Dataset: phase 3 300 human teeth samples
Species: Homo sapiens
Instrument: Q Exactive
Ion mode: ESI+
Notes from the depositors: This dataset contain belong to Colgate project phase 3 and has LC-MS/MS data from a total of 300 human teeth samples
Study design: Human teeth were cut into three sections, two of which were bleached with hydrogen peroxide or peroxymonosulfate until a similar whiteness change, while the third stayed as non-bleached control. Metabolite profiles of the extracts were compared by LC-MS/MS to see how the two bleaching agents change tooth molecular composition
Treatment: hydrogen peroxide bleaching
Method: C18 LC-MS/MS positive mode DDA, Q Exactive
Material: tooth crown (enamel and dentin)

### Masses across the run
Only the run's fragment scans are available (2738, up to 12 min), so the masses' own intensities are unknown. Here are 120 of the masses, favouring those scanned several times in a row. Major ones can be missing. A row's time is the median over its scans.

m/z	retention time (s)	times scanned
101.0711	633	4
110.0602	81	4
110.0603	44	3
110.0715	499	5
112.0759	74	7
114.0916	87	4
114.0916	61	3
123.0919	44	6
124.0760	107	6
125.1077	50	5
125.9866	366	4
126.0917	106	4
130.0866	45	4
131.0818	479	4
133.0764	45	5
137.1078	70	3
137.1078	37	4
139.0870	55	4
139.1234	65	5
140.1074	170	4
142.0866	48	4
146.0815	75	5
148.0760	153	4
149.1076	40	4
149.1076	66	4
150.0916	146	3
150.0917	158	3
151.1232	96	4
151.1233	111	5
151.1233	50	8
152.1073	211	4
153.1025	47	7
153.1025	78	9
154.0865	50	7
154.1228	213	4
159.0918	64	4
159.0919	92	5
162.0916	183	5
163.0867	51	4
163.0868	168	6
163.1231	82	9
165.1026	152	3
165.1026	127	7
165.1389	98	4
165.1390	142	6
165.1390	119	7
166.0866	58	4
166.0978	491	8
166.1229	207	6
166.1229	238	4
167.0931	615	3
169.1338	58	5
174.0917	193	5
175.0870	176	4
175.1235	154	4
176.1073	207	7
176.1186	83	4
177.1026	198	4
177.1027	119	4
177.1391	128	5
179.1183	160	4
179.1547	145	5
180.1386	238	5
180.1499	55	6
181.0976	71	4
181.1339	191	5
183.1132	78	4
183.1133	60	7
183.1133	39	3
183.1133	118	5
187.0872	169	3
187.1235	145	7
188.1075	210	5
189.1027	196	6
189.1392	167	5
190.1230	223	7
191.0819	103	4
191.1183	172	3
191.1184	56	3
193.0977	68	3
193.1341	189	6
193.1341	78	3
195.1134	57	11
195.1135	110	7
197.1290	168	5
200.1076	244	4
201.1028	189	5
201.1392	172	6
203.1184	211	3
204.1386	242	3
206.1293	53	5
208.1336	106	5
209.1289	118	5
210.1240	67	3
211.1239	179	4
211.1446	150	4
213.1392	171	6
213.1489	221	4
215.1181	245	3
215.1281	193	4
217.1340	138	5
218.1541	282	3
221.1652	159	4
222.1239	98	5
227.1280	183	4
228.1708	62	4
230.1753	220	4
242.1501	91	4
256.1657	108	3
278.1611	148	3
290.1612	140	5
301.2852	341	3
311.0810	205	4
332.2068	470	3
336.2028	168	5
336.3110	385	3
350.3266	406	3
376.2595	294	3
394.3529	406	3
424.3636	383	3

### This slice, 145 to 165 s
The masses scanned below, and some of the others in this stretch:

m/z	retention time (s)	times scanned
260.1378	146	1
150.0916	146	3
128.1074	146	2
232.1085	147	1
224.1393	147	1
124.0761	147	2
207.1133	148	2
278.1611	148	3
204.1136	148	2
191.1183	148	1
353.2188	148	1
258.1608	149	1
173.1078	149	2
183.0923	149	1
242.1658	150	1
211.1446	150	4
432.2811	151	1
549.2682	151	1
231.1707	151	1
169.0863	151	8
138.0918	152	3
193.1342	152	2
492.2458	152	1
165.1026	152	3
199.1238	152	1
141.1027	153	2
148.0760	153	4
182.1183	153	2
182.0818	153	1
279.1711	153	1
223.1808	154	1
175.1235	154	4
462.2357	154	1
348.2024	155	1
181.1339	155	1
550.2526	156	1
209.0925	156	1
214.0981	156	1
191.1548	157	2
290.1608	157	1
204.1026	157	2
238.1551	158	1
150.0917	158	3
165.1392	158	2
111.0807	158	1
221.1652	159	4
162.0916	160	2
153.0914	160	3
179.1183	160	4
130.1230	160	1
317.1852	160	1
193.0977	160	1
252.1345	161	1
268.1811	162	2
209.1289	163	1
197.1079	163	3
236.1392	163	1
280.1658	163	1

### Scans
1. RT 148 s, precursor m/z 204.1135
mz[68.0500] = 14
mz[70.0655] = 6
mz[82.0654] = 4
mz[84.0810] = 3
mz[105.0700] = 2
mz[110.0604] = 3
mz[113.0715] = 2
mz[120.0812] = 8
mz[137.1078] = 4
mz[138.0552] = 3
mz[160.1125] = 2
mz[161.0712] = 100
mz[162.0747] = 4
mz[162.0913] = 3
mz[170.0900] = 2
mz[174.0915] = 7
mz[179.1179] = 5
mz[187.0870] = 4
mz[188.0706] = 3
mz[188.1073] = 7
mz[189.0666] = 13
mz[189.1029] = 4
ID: Best ion formula, uncertain: C11H14N3O+.
Annotated peaks: 187.0870 = C11H11N2O+; 161.0712 = C9H9N2O+; 137.1078 = C8H13N2+; 120.0812 = C8H10N+; 82.0654 = C5H8N+; 70.0655 = C4H8N+; 68.0500 = C4H6N+

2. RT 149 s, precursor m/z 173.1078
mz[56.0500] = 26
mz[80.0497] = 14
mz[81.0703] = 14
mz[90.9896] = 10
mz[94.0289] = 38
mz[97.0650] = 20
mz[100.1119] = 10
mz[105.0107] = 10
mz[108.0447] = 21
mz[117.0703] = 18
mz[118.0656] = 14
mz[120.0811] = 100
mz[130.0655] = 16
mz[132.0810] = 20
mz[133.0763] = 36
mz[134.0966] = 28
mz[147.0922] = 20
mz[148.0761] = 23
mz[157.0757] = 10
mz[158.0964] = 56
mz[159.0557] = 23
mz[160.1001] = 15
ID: Best ion formula, uncertain: C11H13N2+. This scan alone may not settle the call.
Annotated peaks: 157.0757 = C10H9N2+; 147.0922 = C9H11N2+; 134.0966 = C9H12N+; 133.0763 = C8H9N2+; 132.0810 = C9H10N+; 130.0655 = C9H8N+; 120.0811 = C8H10N+; 118.0656 = C8H8N+; 117.0703 = C9H9+; 81.0703 = C6H9+; 80.0497 = C5H6N+; 56.0500 = C3H6N+

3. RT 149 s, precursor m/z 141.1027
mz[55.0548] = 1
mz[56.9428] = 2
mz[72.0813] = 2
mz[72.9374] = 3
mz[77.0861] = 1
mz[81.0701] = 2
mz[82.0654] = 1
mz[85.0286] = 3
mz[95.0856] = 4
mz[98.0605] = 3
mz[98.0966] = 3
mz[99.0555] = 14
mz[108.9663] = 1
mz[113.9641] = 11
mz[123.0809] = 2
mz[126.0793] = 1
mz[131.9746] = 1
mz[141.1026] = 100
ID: Ion C7H13N2O+, likely [M+H]+ of C7H12N2O; structure open.

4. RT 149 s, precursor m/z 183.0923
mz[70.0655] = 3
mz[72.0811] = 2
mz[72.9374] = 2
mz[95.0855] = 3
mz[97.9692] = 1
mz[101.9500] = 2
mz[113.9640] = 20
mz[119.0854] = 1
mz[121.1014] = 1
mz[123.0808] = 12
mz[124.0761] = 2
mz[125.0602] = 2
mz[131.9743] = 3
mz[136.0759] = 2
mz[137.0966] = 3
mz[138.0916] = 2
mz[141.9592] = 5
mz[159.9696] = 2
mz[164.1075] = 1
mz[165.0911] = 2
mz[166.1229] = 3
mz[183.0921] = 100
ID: Fragments with one fitting formula: 121.1014 C9H13+, 119.0854 C9H11+, 95.0855 C7H11+.

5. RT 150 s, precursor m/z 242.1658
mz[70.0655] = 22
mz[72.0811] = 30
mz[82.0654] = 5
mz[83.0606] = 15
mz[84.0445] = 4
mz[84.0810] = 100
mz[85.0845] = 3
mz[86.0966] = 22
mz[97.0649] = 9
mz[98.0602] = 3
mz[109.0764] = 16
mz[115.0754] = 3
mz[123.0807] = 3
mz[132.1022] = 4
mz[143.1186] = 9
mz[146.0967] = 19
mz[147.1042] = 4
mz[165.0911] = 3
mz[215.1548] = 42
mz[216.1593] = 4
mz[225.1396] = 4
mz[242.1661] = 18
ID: Best ion formula, uncertain: C15H20N3+.
Annotated peaks: 242.1661 = C15H20N3+ precursor; 225.1396 = C15H17N2+; 215.1548 = C14H19N2+; 146.0967 = C10H12N+; 109.0764 = C6H9N2+; 86.0966 = C5H12N+; 84.0810 = C5H10N+; 83.0606 = C4H7N2+; 82.0654 = C5H8N+; 72.0811 = C4H10N+; 70.0655 = C4H8N+

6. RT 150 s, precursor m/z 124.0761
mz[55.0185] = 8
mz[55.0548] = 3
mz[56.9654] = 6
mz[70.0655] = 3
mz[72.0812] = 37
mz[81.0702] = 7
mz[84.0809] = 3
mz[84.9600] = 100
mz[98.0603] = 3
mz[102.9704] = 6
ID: Best ion formula, uncertain: C7H10NO+. This scan alone may not settle the call. Much of the strong signal is not assigned to this ion.

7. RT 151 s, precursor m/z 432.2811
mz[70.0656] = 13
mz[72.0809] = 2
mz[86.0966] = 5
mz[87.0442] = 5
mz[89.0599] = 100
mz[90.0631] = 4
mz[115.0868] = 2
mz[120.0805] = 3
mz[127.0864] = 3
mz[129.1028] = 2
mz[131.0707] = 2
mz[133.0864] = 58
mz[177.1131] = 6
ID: Likely Nonaethylene glycol, OCCOCCOCCOCCOCCOCCOCCOCCOCCO (C18H38O10, [M+NH4]+). Class: Organooxygen compounds.
Annotated peaks: 177.1131 = C8H17O4+ (*CCOCCOCCOCCO); 133.0864 = C6H13O3+ (*CCOCCOCCO); 89.0599 = C4H9O2+ (*CCOCCO); 87.0442 = C4H7O2+
Chance of each structure for C18H38O10 [M+NH4]+: Nonaethylene glycol, OCCOCCOCCOCCOCCOCCOCCOCCOCCO (0.82); other (0.18)

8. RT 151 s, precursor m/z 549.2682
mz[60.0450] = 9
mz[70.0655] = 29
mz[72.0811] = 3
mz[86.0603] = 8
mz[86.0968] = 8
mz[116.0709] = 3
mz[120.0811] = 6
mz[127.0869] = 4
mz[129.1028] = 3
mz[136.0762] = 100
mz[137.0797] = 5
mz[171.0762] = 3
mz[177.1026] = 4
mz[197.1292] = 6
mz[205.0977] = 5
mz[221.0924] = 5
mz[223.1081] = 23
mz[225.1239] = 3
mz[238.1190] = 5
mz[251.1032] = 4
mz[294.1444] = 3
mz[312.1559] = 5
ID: Fragments with one fitting formula: 136.0762 C8H10NO+, 120.0811 C8H10N+, 86.0968 C5H12N+, 86.0603 C4H8NO+, 70.0655 C4H8N+, 60.0450 C2H6NO+. Often a marker: 136.0762 (tyrosine immonium), 70.0655 (proline immonium); isomers are possible.

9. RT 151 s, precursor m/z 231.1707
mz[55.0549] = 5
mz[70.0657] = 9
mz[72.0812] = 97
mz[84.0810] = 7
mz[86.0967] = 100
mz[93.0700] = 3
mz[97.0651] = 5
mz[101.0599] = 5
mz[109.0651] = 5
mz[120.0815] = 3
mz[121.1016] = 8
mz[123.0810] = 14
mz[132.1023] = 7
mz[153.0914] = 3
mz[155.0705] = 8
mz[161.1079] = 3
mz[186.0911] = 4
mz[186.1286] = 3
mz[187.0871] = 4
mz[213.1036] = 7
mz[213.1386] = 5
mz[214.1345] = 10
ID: Tentatively ValylIsoleucine, CCC(C)C(NC(=O)C(N)C(C)C)C(=O)O or a related isomer (C11H22N2O3, [M+H]+). Class: Carboxylic acids and derivatives.
Annotated peaks: 132.1023 = C6H14NO2+; 123.0810 = C8H11O+; 121.1016 = C9H13+; 109.0651 = C7H9O+; 101.0599 = C5H9O2+; 97.0651 = C6H9O+; 86.0967 = C5H12N+; 84.0810 = C5H10N+; 72.0812 = C4H10N+; 70.0657 = C4H8N+; 55.0549 = C4H7+

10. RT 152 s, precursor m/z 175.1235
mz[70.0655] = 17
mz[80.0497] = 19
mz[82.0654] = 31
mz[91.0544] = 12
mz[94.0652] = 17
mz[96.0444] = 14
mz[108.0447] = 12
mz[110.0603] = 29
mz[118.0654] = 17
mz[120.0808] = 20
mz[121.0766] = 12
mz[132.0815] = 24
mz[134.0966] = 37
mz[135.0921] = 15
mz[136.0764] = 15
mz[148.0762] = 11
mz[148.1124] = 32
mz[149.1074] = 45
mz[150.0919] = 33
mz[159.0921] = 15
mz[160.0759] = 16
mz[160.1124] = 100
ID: The ion is C11H15N2+.
Annotated peaks: 159.0921 = C10H11N2+; 149.1074 = C9H13N2+; 148.1124 = C10H14N+; 135.0921 = C8H11N2+; 134.0966 = C9H12N+; 132.0815 = C9H10N+; 121.0766 = C7H9N2+; 120.0808 = C8H10N+; 118.0654 = C8H8N+; 94.0652 = C6H8N+; 91.0544 = C7H7+; 82.0654 = C5H8N+; 80.0497 = C5H6N+; 70.0655 = C4H8N+

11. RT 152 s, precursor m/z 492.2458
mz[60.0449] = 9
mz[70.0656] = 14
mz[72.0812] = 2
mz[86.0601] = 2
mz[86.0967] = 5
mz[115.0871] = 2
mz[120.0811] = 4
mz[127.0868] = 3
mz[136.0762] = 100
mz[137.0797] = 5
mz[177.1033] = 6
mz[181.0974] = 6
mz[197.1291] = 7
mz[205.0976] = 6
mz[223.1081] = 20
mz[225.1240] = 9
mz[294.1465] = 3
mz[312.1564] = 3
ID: Ion C23H34N5O7+, likely [M+H]+ of C23H33N5O7; structure open.
Annotated peaks: 225.1240 = C11H17N2O3+; 223.1081 = C11H15N2O3+; 205.0976 = C11H13N2O2+; 197.1291 = C10H17N2O2+; 181.0974 = C9H13N2O2+; 177.1033 = C10H13N2O+; 136.0762 = C8H10NO+; 86.0967 = C5H12N+; 70.0656 = C4H8N+; 60.0449 = C2H6NO+

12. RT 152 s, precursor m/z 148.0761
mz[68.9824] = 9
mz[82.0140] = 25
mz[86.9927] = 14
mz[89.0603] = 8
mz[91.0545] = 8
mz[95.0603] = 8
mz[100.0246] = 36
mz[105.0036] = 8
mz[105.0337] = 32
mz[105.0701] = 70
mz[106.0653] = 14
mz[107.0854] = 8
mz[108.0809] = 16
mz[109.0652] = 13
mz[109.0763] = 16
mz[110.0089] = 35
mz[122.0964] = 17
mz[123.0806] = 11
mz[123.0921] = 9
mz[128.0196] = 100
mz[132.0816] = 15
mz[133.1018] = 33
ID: Best ion formula, uncertain: C9H10NO+. This scan alone may not settle the call. Much of the strong signal is not assigned to this ion.

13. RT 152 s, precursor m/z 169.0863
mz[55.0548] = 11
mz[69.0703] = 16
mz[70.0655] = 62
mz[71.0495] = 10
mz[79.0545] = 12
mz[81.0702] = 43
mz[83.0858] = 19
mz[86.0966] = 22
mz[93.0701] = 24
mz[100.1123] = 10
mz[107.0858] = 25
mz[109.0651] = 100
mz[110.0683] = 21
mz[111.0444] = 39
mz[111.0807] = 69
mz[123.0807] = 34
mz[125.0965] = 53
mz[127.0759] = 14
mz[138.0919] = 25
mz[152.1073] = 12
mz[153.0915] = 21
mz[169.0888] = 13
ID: Losses from the precursor: CO2 to 125.0965, CH2O2 to 123.0807, C2H4O2 to 109.0651, C3H2O3 to 83.0858. Fragments with one fitting formula: 153.0915 C9H13O2+, 127.0759 C7H11O2+, 125.0965 C8H13O+, 123.0807 C8H11O+, 111.0807 C7H11O+, 111.0444 C6H7O2+, 109.0651 C7H9O+, 107.0858 C8H11+, 93.0701 C7H9+, 83.0858 C6H11+, 81.0702 C6H9+, 79.0545 C6H7+, 71.0495 C4H7O+, 69.0703 C5H9+, 55.0548 C4H7+.

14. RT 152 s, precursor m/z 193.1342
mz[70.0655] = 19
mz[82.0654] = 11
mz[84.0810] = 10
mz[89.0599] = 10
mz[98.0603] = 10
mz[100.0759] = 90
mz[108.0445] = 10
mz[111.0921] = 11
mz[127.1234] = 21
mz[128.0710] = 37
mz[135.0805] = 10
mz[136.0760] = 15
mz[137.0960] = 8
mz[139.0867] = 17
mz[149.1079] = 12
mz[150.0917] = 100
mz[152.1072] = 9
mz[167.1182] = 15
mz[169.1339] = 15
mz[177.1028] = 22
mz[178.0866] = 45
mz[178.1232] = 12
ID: Best ion formula, uncertain: C11H17N2O+.
Annotated peaks: 177.1028 = C10H13N2O+; 167.1182 = C9H15N2O+; 152.1072 = C9H14NO+; 150.0917 = C9H12NO+; 149.1079 = C9H13N2+; 139.0867 = C7H11N2O+; 137.0960 = C9H13O+; 136.0760 = C8H10NO+; 135.0805 = C9H11O+; 127.1234 = C7H15N2+; 111.0921 = C6H11N2+; 108.0445 = C6H6NO+; 100.0759 = C5H10NO+; 98.0603 = C5H8NO+; 84.0810 = C5H10N+; 82.0654 = C5H8N+; 70.0655 = C4H8N+

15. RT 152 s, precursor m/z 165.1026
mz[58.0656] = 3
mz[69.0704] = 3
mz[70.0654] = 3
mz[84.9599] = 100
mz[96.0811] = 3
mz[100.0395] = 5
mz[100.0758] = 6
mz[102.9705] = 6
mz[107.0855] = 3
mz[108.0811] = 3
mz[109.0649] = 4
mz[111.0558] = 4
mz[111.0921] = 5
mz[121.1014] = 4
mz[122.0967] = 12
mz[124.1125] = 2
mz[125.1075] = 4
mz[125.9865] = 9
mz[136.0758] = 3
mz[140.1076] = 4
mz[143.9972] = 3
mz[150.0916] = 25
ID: Best ion formula, uncertain: C9H13N2O+. This scan alone may not settle the call. Much of the strong signal is not assigned to this ion.

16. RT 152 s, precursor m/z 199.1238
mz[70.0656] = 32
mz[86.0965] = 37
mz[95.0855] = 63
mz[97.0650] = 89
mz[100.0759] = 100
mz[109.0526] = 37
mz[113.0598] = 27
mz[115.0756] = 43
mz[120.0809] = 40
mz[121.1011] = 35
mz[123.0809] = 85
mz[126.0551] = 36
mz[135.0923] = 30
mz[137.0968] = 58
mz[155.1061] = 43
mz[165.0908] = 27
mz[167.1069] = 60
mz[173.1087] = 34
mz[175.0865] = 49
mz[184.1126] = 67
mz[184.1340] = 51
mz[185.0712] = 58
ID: Best ion formula, uncertain: C13H15N2+. Another ion of the same compound would help confirm this. Much of the strong signal is not assigned to this ion.

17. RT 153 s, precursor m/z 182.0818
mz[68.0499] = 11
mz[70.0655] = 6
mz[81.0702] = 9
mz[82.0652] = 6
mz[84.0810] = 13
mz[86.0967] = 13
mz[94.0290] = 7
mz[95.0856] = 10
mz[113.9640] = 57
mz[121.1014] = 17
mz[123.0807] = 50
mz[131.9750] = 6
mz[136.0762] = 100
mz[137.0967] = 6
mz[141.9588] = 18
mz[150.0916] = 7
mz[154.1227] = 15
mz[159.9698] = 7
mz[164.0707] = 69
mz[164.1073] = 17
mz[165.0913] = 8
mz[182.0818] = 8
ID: Ion C9H12NO3+, likely [M+H]+ of C9H11NO3; structure open.
Annotated peaks: 182.0818 = C9H12NO3+ precursor; 164.0707 = C9H10NO2+; 136.0762 = C8H10NO+; 123.0807 = C8H11O+; 95.0856 = C7H11+; 94.0290 = C5H4NO+; 84.0810 = C5H10N+; 82.0652 = C5H8N+; 81.0702 = C6H9+; 70.0655 = C4H8N+; 68.0499 = C4H6N+

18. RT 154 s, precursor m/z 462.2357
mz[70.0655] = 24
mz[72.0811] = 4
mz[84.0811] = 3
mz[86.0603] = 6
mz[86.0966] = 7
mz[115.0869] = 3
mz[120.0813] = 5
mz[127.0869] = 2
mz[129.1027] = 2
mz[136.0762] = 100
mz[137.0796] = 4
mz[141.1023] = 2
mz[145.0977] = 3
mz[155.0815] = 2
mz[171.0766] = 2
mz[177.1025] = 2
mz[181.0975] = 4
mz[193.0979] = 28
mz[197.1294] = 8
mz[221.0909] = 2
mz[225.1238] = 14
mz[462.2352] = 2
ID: Fragments with one fitting formula: 136.0762 C8H10NO+, 120.0813 C8H10N+, 86.0966 C5H12N+, 86.0603 C4H8NO+, 70.0655 C4H8N+. Often a marker: 136.0762 (tyrosine immonium), 70.0655 (proline immonium); isomers are possible.

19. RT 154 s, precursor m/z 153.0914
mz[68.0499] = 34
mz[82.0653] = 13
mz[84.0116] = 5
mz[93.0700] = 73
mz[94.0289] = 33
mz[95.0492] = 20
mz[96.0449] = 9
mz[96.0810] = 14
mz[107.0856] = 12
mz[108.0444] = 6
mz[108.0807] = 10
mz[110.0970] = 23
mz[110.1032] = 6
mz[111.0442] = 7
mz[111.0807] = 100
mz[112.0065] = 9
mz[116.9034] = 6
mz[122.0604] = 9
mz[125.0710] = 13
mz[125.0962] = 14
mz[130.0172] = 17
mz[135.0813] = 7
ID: Best ion formula, uncertain: C9H13O2+.
Annotated peaks: 135.0813 = C9H11O+; 125.0962 = C8H13O+; 111.0807 = C7H11O+; 111.0442 = C6H7O2+; 107.0856 = C8H11+; 95.0492 = C6H7O+; 93.0700 = C7H9+

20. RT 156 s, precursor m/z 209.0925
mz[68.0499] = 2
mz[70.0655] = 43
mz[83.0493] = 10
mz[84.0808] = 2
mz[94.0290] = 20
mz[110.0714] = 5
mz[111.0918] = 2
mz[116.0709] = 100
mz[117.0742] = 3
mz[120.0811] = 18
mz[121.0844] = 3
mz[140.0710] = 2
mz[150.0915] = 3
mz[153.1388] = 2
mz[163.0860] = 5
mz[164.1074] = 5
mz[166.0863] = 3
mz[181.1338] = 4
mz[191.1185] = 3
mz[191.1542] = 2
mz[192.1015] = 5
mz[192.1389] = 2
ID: Tentatively 1-(1H-pyrrole-2-carbonyl)pyrrolidine-2-carboxylic acid, O=C(O)C1CCCN1C(=O)c1ccc[nH]1 or a related isomer (C10H12N2O3, [M+H]+). Class: Carboxylic acids and derivatives.
Annotated peaks: 163.0860 = C9H11N2O+; 120.0811 = C8H10N+; 116.0709 = C5H10NO2+; 94.0290 = C5H4NO+; 83.0493 = C5H7O+; 70.0655 = C4H8N+
Chance of each structure for C10H12N2O3 [M+H]+: 1-(1H-pyrrole-2-carbonyl)pyrrolidine-2-carboxylic acid, O=C(O)C1CCCN1C(=O)c1ccc[nH]1 (0.35); other (0.65)

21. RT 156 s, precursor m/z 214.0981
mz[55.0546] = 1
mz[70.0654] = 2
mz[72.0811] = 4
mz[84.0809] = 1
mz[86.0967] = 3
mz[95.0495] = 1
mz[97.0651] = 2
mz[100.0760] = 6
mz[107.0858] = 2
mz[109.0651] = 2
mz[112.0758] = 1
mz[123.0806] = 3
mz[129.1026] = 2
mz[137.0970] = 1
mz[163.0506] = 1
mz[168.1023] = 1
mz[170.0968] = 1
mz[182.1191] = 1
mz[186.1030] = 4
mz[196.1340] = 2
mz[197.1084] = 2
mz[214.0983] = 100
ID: Formula candidates: C12H12N3O+ 0.18. Losses from the precursor: CO to 186.1030. Fragments with one fitting formula: 170.0968 C12H12N+, 123.0806 C8H11O+, 112.0758 C6H10NO+, 109.0651 C7H9O+, 107.0858 C8H11+, 100.0760 C5H10NO+, 97.0651 C6H9O+, 95.0495 C6H7O+, 86.0967 C5H12N+, 84.0809 C5H10N+, 72.0811 C4H10N+, 70.0654 C4H8N+, 55.0546 C4H7+. Often a marker: 86.0967 (leucine or isoleucine immonium), 84.0809 (lysine or pipecolate immonium), 70.0654 (proline immonium); isomers are possible.

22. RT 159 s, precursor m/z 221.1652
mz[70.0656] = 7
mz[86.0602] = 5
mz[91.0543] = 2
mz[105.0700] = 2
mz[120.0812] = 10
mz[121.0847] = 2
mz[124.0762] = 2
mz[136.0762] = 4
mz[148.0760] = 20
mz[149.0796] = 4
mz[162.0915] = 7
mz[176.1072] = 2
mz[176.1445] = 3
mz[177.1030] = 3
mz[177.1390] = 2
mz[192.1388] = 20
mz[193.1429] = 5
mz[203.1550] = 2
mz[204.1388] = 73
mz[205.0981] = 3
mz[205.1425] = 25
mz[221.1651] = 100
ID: Ion C13H21N2O+, likely [M+H]+ of C13H20N2O; structure open.
Annotated peaks: 221.1651 = C13H21N2O+ precursor; 204.1388 = C13H18NO+; 192.1388 = C12H18NO+; 176.1445 = C12H18N+; 162.0915 = C10H12NO+; 148.0760 = C9H10NO+; 136.0762 = C8H10NO+; 120.0812 = C8H10N+; 86.0602 = C4H8NO+; 70.0656 = C4H8N+

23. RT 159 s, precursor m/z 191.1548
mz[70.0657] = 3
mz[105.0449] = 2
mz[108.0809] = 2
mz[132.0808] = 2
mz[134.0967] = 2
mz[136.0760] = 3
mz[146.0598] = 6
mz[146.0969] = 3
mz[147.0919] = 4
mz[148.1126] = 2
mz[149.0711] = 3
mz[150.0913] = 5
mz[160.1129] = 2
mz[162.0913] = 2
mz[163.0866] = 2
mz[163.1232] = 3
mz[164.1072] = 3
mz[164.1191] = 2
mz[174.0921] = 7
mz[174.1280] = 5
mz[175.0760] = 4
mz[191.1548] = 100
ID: The ion is C12H19N2+. This scan alone may not settle the call.

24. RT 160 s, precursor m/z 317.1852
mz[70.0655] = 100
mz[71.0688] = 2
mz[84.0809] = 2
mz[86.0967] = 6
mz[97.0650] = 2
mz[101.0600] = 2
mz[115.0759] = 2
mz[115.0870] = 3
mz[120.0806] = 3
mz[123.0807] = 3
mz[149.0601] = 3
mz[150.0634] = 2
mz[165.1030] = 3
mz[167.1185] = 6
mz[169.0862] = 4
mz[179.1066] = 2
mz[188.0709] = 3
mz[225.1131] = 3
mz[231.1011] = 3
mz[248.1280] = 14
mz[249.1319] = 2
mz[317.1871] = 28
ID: Ion C18H25N2O3+, likely [M+H]+ of C18H24N2O3; structure open.
Annotated peaks: 317.1871 = C18H25N2O3+ precursor; 248.1280 = C14H18NO3+; 169.0862 = C9H13O3+; 167.1185 = C9H15N2O+; 86.0967 = C5H12N+; 70.0655 = C4H8N+

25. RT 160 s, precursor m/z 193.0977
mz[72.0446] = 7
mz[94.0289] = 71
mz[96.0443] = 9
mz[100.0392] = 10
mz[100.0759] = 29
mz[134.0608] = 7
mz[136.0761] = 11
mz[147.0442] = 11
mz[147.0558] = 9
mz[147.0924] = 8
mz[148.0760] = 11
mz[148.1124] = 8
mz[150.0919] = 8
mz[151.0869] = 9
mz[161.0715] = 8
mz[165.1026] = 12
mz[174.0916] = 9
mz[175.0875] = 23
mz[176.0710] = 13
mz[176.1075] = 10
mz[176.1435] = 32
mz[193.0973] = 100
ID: Best ion formula, uncertain: C10H13N2O2+.
Annotated peaks: 193.0973 = C10H13N2O2+ precursor; 176.0710 = C10H10NO2+; 175.0875 = C10H11N2O+; 165.1026 = C9H13N2O+; 161.0715 = C9H9N2O+; 151.0869 = C8H11N2O+; 150.0919 = C9H12NO+; 148.0760 = C9H10NO+; 147.0924 = C9H11N2+; 147.0558 = C8H7N2O+; 147.0442 = C9H7O2+; 136.0761 = C8H10NO+; 134.0608 = C8H8NO+; 100.0759 = C5H10NO+; 100.0392 = C4H6NO2+; 96.0443 = C5H6NO+; 94.0289 = C5H4NO+; 72.0446 = C3H6NO+

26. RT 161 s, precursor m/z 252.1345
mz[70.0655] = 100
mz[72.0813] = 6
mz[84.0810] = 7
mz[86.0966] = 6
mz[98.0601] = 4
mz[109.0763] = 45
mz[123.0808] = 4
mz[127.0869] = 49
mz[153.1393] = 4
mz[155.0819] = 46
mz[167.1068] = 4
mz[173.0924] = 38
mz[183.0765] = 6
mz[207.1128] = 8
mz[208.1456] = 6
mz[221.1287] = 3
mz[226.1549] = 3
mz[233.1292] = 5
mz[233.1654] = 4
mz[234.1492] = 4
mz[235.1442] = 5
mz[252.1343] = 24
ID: Best ion formula, uncertain: C12H18N3O3+.
Annotated peaks: 252.1343 = C12H18N3O3+ precursor; 208.1456 = C11H18N3O+; 207.1128 = C11H15N2O2+; 183.0765 = C8H11N2O3+; 173.0924 = C7H13N2O3+; 155.0819 = C7H11N2O2+; 127.0869 = C6H11N2O+; 109.0763 = C6H9N2+; 98.0601 = C5H8NO+; 86.0966 = C5H12N+; 84.0810 = C5H10N+; 72.0813 = C4H10N+; 70.0655 = C4H8N+

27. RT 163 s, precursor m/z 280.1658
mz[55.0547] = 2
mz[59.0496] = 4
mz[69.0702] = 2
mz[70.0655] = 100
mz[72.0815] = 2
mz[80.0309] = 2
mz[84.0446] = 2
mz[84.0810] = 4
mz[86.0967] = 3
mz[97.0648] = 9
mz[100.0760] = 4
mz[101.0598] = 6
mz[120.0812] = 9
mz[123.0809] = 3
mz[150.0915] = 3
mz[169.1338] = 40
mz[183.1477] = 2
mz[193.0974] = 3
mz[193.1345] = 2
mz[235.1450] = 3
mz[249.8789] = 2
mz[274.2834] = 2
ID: Formula candidates: C14H22N3O3+ 0.73. Top candidate: [M+H]+ of C14H21N3O3. Assuming C14H22N3O3+: assigned ions: 169.1338 C9H17N2O+, 120.0812 C8H10N+, 101.0598 C5H9O2+, 100.0760 C5H10NO+, 97.0648 C6H9O+, 84.0810 C5H10N+, 70.0655 C4H8N+.

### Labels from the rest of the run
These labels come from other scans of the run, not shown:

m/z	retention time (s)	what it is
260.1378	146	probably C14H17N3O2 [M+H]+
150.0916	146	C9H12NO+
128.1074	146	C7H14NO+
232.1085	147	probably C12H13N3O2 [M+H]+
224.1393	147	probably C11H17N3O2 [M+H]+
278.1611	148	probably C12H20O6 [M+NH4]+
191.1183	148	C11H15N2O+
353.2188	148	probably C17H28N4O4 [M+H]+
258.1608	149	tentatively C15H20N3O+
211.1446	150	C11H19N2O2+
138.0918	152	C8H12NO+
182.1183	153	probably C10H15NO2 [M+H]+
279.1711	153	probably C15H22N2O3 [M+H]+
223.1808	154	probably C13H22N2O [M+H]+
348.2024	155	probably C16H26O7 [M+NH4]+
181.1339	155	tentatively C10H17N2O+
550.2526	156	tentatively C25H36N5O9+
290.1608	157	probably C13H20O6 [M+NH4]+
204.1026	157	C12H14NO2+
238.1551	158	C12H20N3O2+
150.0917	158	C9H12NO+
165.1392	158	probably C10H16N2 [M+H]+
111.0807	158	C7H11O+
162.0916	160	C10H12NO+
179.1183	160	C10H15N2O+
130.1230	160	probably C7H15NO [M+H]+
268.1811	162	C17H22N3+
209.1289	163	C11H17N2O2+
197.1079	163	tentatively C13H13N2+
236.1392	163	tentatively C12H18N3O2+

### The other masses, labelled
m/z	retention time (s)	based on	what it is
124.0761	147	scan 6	tentatively C7H10NO+ (the spectrum may be mixed)
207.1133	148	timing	probably [M+H-NH3]+ of the molecule that gives 224.1393 (C11H17N3O2)
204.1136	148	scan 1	tentatively C11H14N3O+
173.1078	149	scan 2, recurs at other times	tentatively C11H13N2+ (perhaps background, or a peak's tail)
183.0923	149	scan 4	unknown
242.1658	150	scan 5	tentatively C15H20N3+
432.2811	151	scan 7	likely Nonaethylene glycol, C18H38O10 [M+NH4]+, usually a lab contaminant
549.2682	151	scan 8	unknown
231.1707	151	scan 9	tentatively ValylIsoleucine or an isomer, C11H22N2O3 [M+H]+
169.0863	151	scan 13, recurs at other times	unknown (perhaps background, or a peak's tail)
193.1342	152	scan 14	tentatively C11H17N2O+
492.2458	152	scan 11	probably C23H33N5O7 [M+H]+
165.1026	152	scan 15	tentatively C9H13N2O+ (the spectrum may be mixed)
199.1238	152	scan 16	tentatively C13H15N2+ (the spectrum may be mixed)
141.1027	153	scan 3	probably C7H12N2O [M+H]+
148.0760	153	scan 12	tentatively C9H10NO+ (the spectrum may be mixed)
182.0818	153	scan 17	probably C9H11NO3 [M+H]+
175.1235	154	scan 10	C11H15N2+
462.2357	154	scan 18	unknown
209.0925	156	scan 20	tentatively 1-(1H-pyrrole-2-carbonyl)pyrrolidine-2-carboxylic acid or an isomer, C10H12N2O3 [M+H]+
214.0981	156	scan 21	unknown
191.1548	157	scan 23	probably C12H19N2+
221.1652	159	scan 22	probably C13H20N2O [M+H]+
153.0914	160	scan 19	tentatively C9H13O2+
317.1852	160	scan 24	probably C18H24N2O3 [M+H]+
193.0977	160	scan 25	tentatively C10H13N2O2+
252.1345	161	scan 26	tentatively C12H18N3O3+
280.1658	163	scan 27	unknown

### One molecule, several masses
- At 147 s, 2 masses probably come from one molecule, C11H17N3O2: 224.1393 [M+H]+ and 207.1133 [M+H-NH3]+.